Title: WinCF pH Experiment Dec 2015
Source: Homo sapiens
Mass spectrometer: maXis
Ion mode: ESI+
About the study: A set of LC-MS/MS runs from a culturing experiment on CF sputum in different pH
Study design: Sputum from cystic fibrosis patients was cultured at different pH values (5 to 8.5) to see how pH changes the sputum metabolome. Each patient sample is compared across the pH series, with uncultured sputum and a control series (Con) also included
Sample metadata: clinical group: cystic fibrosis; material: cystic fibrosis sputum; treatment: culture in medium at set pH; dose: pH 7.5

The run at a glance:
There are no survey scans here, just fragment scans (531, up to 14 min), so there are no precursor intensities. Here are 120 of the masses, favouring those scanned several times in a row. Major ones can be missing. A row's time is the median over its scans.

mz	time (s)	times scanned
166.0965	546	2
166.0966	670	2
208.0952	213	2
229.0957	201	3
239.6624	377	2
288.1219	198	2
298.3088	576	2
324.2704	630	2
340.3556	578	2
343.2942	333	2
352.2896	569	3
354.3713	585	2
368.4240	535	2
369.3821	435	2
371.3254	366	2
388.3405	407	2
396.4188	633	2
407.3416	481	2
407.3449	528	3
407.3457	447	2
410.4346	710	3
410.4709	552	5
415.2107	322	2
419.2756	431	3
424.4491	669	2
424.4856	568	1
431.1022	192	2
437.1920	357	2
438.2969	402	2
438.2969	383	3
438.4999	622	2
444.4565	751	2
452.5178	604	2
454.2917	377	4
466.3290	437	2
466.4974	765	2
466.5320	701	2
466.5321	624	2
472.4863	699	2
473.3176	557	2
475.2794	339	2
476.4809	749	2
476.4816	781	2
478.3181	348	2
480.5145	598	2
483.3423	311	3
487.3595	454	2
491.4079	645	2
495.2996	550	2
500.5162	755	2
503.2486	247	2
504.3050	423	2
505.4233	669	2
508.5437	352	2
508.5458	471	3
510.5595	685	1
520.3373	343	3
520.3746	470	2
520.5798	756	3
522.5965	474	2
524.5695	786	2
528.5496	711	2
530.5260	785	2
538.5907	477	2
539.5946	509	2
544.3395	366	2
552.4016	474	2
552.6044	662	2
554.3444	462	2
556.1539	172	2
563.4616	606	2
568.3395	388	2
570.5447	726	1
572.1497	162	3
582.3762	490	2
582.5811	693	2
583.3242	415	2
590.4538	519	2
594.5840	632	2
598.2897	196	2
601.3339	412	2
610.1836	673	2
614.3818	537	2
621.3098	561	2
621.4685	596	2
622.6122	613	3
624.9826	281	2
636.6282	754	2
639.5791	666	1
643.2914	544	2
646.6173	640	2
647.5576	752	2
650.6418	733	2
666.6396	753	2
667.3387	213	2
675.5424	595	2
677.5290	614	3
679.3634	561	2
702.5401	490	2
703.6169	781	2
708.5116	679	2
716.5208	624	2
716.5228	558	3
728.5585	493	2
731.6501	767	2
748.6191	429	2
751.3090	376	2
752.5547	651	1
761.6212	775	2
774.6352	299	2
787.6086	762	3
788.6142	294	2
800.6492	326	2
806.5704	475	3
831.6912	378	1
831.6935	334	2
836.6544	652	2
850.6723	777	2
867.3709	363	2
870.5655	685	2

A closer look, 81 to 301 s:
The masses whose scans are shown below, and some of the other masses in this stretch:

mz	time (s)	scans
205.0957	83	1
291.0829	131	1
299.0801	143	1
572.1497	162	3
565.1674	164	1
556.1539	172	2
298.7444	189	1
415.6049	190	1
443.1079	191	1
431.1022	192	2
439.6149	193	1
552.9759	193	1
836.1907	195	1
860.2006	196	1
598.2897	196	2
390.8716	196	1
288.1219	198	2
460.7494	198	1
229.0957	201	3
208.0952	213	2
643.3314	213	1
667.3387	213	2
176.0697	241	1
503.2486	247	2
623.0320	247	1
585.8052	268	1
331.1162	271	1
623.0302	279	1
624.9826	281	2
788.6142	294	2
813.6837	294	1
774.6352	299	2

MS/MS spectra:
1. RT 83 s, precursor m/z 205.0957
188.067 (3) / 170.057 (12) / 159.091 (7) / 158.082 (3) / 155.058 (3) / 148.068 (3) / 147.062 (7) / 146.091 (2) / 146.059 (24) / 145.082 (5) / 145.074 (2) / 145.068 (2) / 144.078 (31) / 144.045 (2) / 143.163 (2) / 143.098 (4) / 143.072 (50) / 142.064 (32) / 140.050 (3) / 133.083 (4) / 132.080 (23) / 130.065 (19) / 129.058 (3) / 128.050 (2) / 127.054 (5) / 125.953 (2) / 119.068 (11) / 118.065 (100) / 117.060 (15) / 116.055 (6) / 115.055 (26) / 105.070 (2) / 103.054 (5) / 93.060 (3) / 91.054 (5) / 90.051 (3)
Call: C11H12N2O2, seen as [M+H]+. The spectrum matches Tryptophan, c1ccc2c(CC(N)C(=O)O)c[nH]c2c1 (MSI level 2). Isomers are not excluded. (Organoheterocyclic compounds > Indoles and derivatives).
Peak assignments:
91.054 C7H7+
103.054 C8H7+
105.070 C8H9+
115.055 C9H7+
118.065 C8H8N+ (*c1c[nH]c2ccccc12)
127.054 C10H7+
130.065 C9H8N+ indolylmethyl (quinolinium)
132.080 C9H10N+ (*Cc1c[nH]c2ccccc12)
140.050 C10H6N+
142.064 C10H8N+
143.072 C10H9N+•
146.059 C9H8NO+
159.091 C10H11N2+ tryptophan immonium

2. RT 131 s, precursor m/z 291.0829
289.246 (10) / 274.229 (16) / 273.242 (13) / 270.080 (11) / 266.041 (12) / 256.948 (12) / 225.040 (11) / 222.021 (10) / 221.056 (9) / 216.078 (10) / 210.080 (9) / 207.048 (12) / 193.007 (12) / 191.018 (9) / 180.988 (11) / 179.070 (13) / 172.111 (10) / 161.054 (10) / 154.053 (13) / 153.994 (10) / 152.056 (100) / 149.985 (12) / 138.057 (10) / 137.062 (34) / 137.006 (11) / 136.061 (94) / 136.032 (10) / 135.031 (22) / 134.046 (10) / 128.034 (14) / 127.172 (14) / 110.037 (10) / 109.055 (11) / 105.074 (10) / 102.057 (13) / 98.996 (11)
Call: Small ions: 128.034 C5H6NO3+.

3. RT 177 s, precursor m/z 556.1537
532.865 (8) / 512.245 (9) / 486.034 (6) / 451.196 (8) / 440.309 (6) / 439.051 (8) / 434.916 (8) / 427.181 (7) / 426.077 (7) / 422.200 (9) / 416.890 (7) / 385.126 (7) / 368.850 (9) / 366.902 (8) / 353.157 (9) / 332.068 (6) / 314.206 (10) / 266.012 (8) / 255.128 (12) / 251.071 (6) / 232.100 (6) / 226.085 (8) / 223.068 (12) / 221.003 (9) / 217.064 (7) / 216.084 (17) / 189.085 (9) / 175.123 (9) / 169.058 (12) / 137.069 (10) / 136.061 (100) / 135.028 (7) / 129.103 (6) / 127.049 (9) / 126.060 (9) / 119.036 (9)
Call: Ion formula probably C20H27N7O10P+.
Peak assignments:
127.049 C5H7N2O2+
129.103 C6H13N2O+
135.028 C4H7O5+
136.061 C5H6N5+
314.206 C16H24N7+
Structure candidates for C20H26N7O10P [M+H]+, most likely first:
Cc1cn(C2CC(OP(=O)(O)OCC3OC(n4cnc5c(N)ncnc54)CC3O)C(CO)O2)c(=O)[nH]c1=O (0.48)
other (0.52)

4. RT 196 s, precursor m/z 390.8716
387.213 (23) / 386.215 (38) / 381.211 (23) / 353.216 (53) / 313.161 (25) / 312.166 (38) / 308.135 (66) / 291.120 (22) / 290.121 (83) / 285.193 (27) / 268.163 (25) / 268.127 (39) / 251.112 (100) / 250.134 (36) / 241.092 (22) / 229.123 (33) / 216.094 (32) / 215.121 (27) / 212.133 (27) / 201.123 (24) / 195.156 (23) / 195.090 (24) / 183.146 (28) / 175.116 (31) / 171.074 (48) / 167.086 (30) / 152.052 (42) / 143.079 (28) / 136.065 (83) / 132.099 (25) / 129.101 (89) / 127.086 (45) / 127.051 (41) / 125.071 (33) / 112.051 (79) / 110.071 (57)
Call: Small ions: 125.071 C6H9N2O+.

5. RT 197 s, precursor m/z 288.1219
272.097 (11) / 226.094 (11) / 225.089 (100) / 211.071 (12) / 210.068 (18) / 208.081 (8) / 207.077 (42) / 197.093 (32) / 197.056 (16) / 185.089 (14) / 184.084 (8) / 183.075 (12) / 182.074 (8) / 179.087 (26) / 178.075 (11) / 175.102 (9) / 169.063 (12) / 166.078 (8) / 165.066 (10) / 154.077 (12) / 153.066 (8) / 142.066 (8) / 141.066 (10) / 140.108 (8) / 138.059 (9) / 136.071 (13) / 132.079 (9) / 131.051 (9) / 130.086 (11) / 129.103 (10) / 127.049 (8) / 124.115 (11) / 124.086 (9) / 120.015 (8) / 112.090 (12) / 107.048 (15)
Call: C16H18NO4+; most likely C16H17NO4 as [M+H]+. No structure assigned.

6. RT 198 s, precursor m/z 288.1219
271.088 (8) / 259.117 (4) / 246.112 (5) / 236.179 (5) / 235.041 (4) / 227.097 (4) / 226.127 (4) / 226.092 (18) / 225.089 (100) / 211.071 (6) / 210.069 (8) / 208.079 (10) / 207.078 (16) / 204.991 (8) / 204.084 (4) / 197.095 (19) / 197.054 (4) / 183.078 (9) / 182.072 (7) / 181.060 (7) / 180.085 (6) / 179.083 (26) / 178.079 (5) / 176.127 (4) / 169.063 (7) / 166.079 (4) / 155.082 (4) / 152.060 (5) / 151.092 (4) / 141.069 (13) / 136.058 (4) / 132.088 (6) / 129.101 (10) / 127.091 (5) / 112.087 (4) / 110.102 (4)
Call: Ion formula C16H18NO4+; adduct and structure open.
Peak assignments:
141.069 C11H9+
169.063 C12H9O+
197.095 C14H13O+
225.089 C15H13O2+
246.112 C14H16NO3+

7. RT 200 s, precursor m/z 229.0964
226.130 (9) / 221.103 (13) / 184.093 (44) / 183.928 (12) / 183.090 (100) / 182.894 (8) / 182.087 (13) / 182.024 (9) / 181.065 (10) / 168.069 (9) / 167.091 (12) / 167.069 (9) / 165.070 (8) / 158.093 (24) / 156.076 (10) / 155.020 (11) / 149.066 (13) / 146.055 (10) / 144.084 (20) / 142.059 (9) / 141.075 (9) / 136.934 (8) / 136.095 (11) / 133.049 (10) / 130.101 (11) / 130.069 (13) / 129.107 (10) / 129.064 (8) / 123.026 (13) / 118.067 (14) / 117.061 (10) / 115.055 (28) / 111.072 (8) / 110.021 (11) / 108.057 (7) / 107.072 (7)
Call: Ion formula probably C13H13N2O2+. Much of the strong signal is not assigned to this ion.

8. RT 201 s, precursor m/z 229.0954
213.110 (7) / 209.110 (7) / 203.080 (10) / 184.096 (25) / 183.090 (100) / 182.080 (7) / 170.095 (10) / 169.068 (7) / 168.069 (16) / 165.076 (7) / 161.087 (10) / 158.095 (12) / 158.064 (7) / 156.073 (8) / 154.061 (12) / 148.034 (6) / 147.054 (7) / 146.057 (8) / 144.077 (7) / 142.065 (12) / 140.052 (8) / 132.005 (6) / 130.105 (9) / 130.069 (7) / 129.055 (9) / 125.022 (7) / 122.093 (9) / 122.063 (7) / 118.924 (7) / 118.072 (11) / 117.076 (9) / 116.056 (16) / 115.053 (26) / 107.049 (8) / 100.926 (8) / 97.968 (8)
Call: C13H13N2O2+; most likely C13H12N2O2 as [M+H]+. No structure assigned.
Peak assignments:
107.049 C7H7O+
115.053 C9H7+
142.065 C10H8N+
147.054 C8H7N2O+
158.095 C11H12N+
168.069 C11H8N2+•
170.095 C12H12N+
183.090 C12H11N2+
203.080 C11H11N2O2+

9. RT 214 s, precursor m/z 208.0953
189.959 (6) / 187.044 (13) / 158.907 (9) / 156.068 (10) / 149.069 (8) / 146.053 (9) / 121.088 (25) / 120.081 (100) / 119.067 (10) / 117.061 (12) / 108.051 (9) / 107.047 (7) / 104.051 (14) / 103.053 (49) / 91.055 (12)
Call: C11H14NO3+; most likely C11H13NO3 as [M+H]+. No structure assigned. A better scan would help confirm this.
Peak assignments:
103.053 C8H7+
120.081 C8H10N+
121.088 C8H11N+•
Structure candidates for C11H13NO3 [M+H]+, most likely first:
N-acetylphenylalanine, CC(=O)NC(Cc1ccccc1)C(=O)O (0.31)
other (0.69)

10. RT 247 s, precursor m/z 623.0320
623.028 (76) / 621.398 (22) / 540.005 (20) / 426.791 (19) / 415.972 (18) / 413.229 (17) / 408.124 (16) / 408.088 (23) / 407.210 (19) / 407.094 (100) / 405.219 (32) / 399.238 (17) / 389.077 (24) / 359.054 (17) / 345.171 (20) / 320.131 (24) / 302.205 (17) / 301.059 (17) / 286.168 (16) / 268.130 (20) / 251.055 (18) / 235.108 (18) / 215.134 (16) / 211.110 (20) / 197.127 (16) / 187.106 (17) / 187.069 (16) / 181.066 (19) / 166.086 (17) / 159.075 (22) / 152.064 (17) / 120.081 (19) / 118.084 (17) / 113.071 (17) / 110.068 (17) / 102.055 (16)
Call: Small ions: 159.075 C6H11N2O3+, 120.081 C8H10N+, 113.071 C5H9N2O+, 102.055 C4H8NO2+. Possible markers: 120.081 (phenylalanine immonium).

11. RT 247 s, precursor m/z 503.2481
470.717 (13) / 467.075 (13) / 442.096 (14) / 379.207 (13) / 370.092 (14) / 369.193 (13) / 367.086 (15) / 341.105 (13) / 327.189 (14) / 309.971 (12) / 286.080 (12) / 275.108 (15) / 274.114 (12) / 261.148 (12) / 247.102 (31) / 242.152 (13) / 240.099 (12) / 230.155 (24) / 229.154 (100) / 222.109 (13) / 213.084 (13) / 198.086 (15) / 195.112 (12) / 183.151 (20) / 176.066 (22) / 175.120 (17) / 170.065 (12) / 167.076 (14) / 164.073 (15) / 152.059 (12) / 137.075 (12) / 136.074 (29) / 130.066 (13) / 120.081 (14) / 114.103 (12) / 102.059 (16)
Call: Ion formula probably C25H35N4O7+.
Peak assignments:
114.103 C5H12N3+
120.081 C8H10N+
130.066 C9H8N+
170.065 C4H12NO6+
176.066 C5H10N3O4+
195.112 C10H15N2O2+
198.086 C8H12N3O3+
229.154 C11H21N2O3+
242.152 C16H20NO+
247.102 C8H15N4O5+
261.148 C16H21O3+
274.114 C11H18N2O6+•
275.108 C10H17N3O6+•
286.080 C14H12N3O4+
341.105 C13H17N4O7+
369.193 C20H25N4O3+
379.207 C19H29N3O5+•

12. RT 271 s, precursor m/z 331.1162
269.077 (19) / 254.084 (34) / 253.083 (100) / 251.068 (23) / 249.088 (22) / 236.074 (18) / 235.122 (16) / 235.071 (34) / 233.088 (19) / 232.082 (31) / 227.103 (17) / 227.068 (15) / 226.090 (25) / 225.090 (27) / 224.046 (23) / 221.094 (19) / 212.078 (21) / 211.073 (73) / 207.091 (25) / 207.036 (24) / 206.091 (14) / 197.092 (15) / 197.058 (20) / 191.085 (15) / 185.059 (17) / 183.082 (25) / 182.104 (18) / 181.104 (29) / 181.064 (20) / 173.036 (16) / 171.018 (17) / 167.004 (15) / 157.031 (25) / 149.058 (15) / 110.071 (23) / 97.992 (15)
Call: C18H19O6+; most likely C18H18O6 as [M+H]+. No structure assigned. Much of the strong signal is not assigned to this ion.

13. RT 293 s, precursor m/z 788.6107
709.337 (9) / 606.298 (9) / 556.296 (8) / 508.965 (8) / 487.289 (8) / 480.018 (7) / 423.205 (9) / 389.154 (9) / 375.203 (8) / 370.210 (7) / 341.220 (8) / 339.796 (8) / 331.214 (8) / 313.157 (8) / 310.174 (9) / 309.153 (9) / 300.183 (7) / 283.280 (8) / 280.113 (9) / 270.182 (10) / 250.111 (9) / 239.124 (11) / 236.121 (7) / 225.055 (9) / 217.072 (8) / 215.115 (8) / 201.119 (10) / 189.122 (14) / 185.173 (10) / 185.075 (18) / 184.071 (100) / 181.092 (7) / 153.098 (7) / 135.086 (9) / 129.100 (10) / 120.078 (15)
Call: PC 36:1, C44H86NO8P, [M+H]+; phosphatidylcholine by its class-specific fragments.
Peak assignments:
225.055 C14H9O3+
270.182 C11H29NO4P+

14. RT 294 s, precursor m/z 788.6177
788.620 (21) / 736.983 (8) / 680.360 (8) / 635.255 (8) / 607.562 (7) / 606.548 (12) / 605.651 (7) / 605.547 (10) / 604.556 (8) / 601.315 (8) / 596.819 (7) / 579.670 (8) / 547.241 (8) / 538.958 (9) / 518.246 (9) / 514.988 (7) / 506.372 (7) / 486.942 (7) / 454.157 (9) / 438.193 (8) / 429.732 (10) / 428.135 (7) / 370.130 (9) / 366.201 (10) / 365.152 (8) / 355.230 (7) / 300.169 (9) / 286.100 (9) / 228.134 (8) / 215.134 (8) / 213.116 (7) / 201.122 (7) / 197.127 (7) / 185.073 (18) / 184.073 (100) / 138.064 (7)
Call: A weak lead: PC 36:1, C44H86NO8P, [M+H]+. A better scan would help confirm this.
Peak assignments:
228.134 C8H23NO4P+
300.169 C15H27NO3P+
366.201 C16H33NO6P+
605.547 C39H73O4+
607.562 C39H75O4+
788.620 C44H87NO8P+ precursor

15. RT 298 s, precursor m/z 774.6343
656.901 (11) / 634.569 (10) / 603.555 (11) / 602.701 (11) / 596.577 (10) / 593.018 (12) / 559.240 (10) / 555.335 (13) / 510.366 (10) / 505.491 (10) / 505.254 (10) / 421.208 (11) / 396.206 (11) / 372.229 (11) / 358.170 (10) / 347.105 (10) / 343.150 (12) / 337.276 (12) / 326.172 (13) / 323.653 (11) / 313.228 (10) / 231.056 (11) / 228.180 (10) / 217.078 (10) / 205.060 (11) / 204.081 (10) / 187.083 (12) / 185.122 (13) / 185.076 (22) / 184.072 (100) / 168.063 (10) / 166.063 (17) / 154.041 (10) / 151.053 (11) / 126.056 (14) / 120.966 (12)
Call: Level 3: PC O-36:1 | C44H88NO7P | [M+H]+.
Peak assignments:
151.053 C12H7+
166.063 C5H13NO3P+
337.276 C24H35N+•
596.577 C41H74NO+

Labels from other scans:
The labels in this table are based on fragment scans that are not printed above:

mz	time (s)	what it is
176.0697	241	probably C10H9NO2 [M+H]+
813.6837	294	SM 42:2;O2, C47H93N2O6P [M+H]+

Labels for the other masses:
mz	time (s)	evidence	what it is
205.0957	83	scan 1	putatively Tryptophan, C11H12N2O2 [M+H]+
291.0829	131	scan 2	unknown
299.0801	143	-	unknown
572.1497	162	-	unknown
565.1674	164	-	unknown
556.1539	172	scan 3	tentatively C20H27N7O10P+
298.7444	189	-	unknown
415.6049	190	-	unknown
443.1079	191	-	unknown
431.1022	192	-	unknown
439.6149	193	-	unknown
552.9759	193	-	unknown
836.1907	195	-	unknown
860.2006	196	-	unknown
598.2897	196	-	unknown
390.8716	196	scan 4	unknown
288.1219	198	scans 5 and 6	probably C16H17NO4 [M+H]+
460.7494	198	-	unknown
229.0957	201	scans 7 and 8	probably C13H12N2O2 [M+H]+
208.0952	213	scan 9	probably C11H13NO3 [M+H]+
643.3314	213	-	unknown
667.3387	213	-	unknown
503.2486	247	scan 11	tentatively C25H35N4O7+
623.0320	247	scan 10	unknown
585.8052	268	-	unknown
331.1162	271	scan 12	probably C18H18O6 [M+H]+ (the spectrum may be mixed)
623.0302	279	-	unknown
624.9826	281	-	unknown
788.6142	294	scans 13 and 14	PC 36:1, C44H86NO8P [M+H]+
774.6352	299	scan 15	PC O-36:1, C44H88NO7P [M+H]+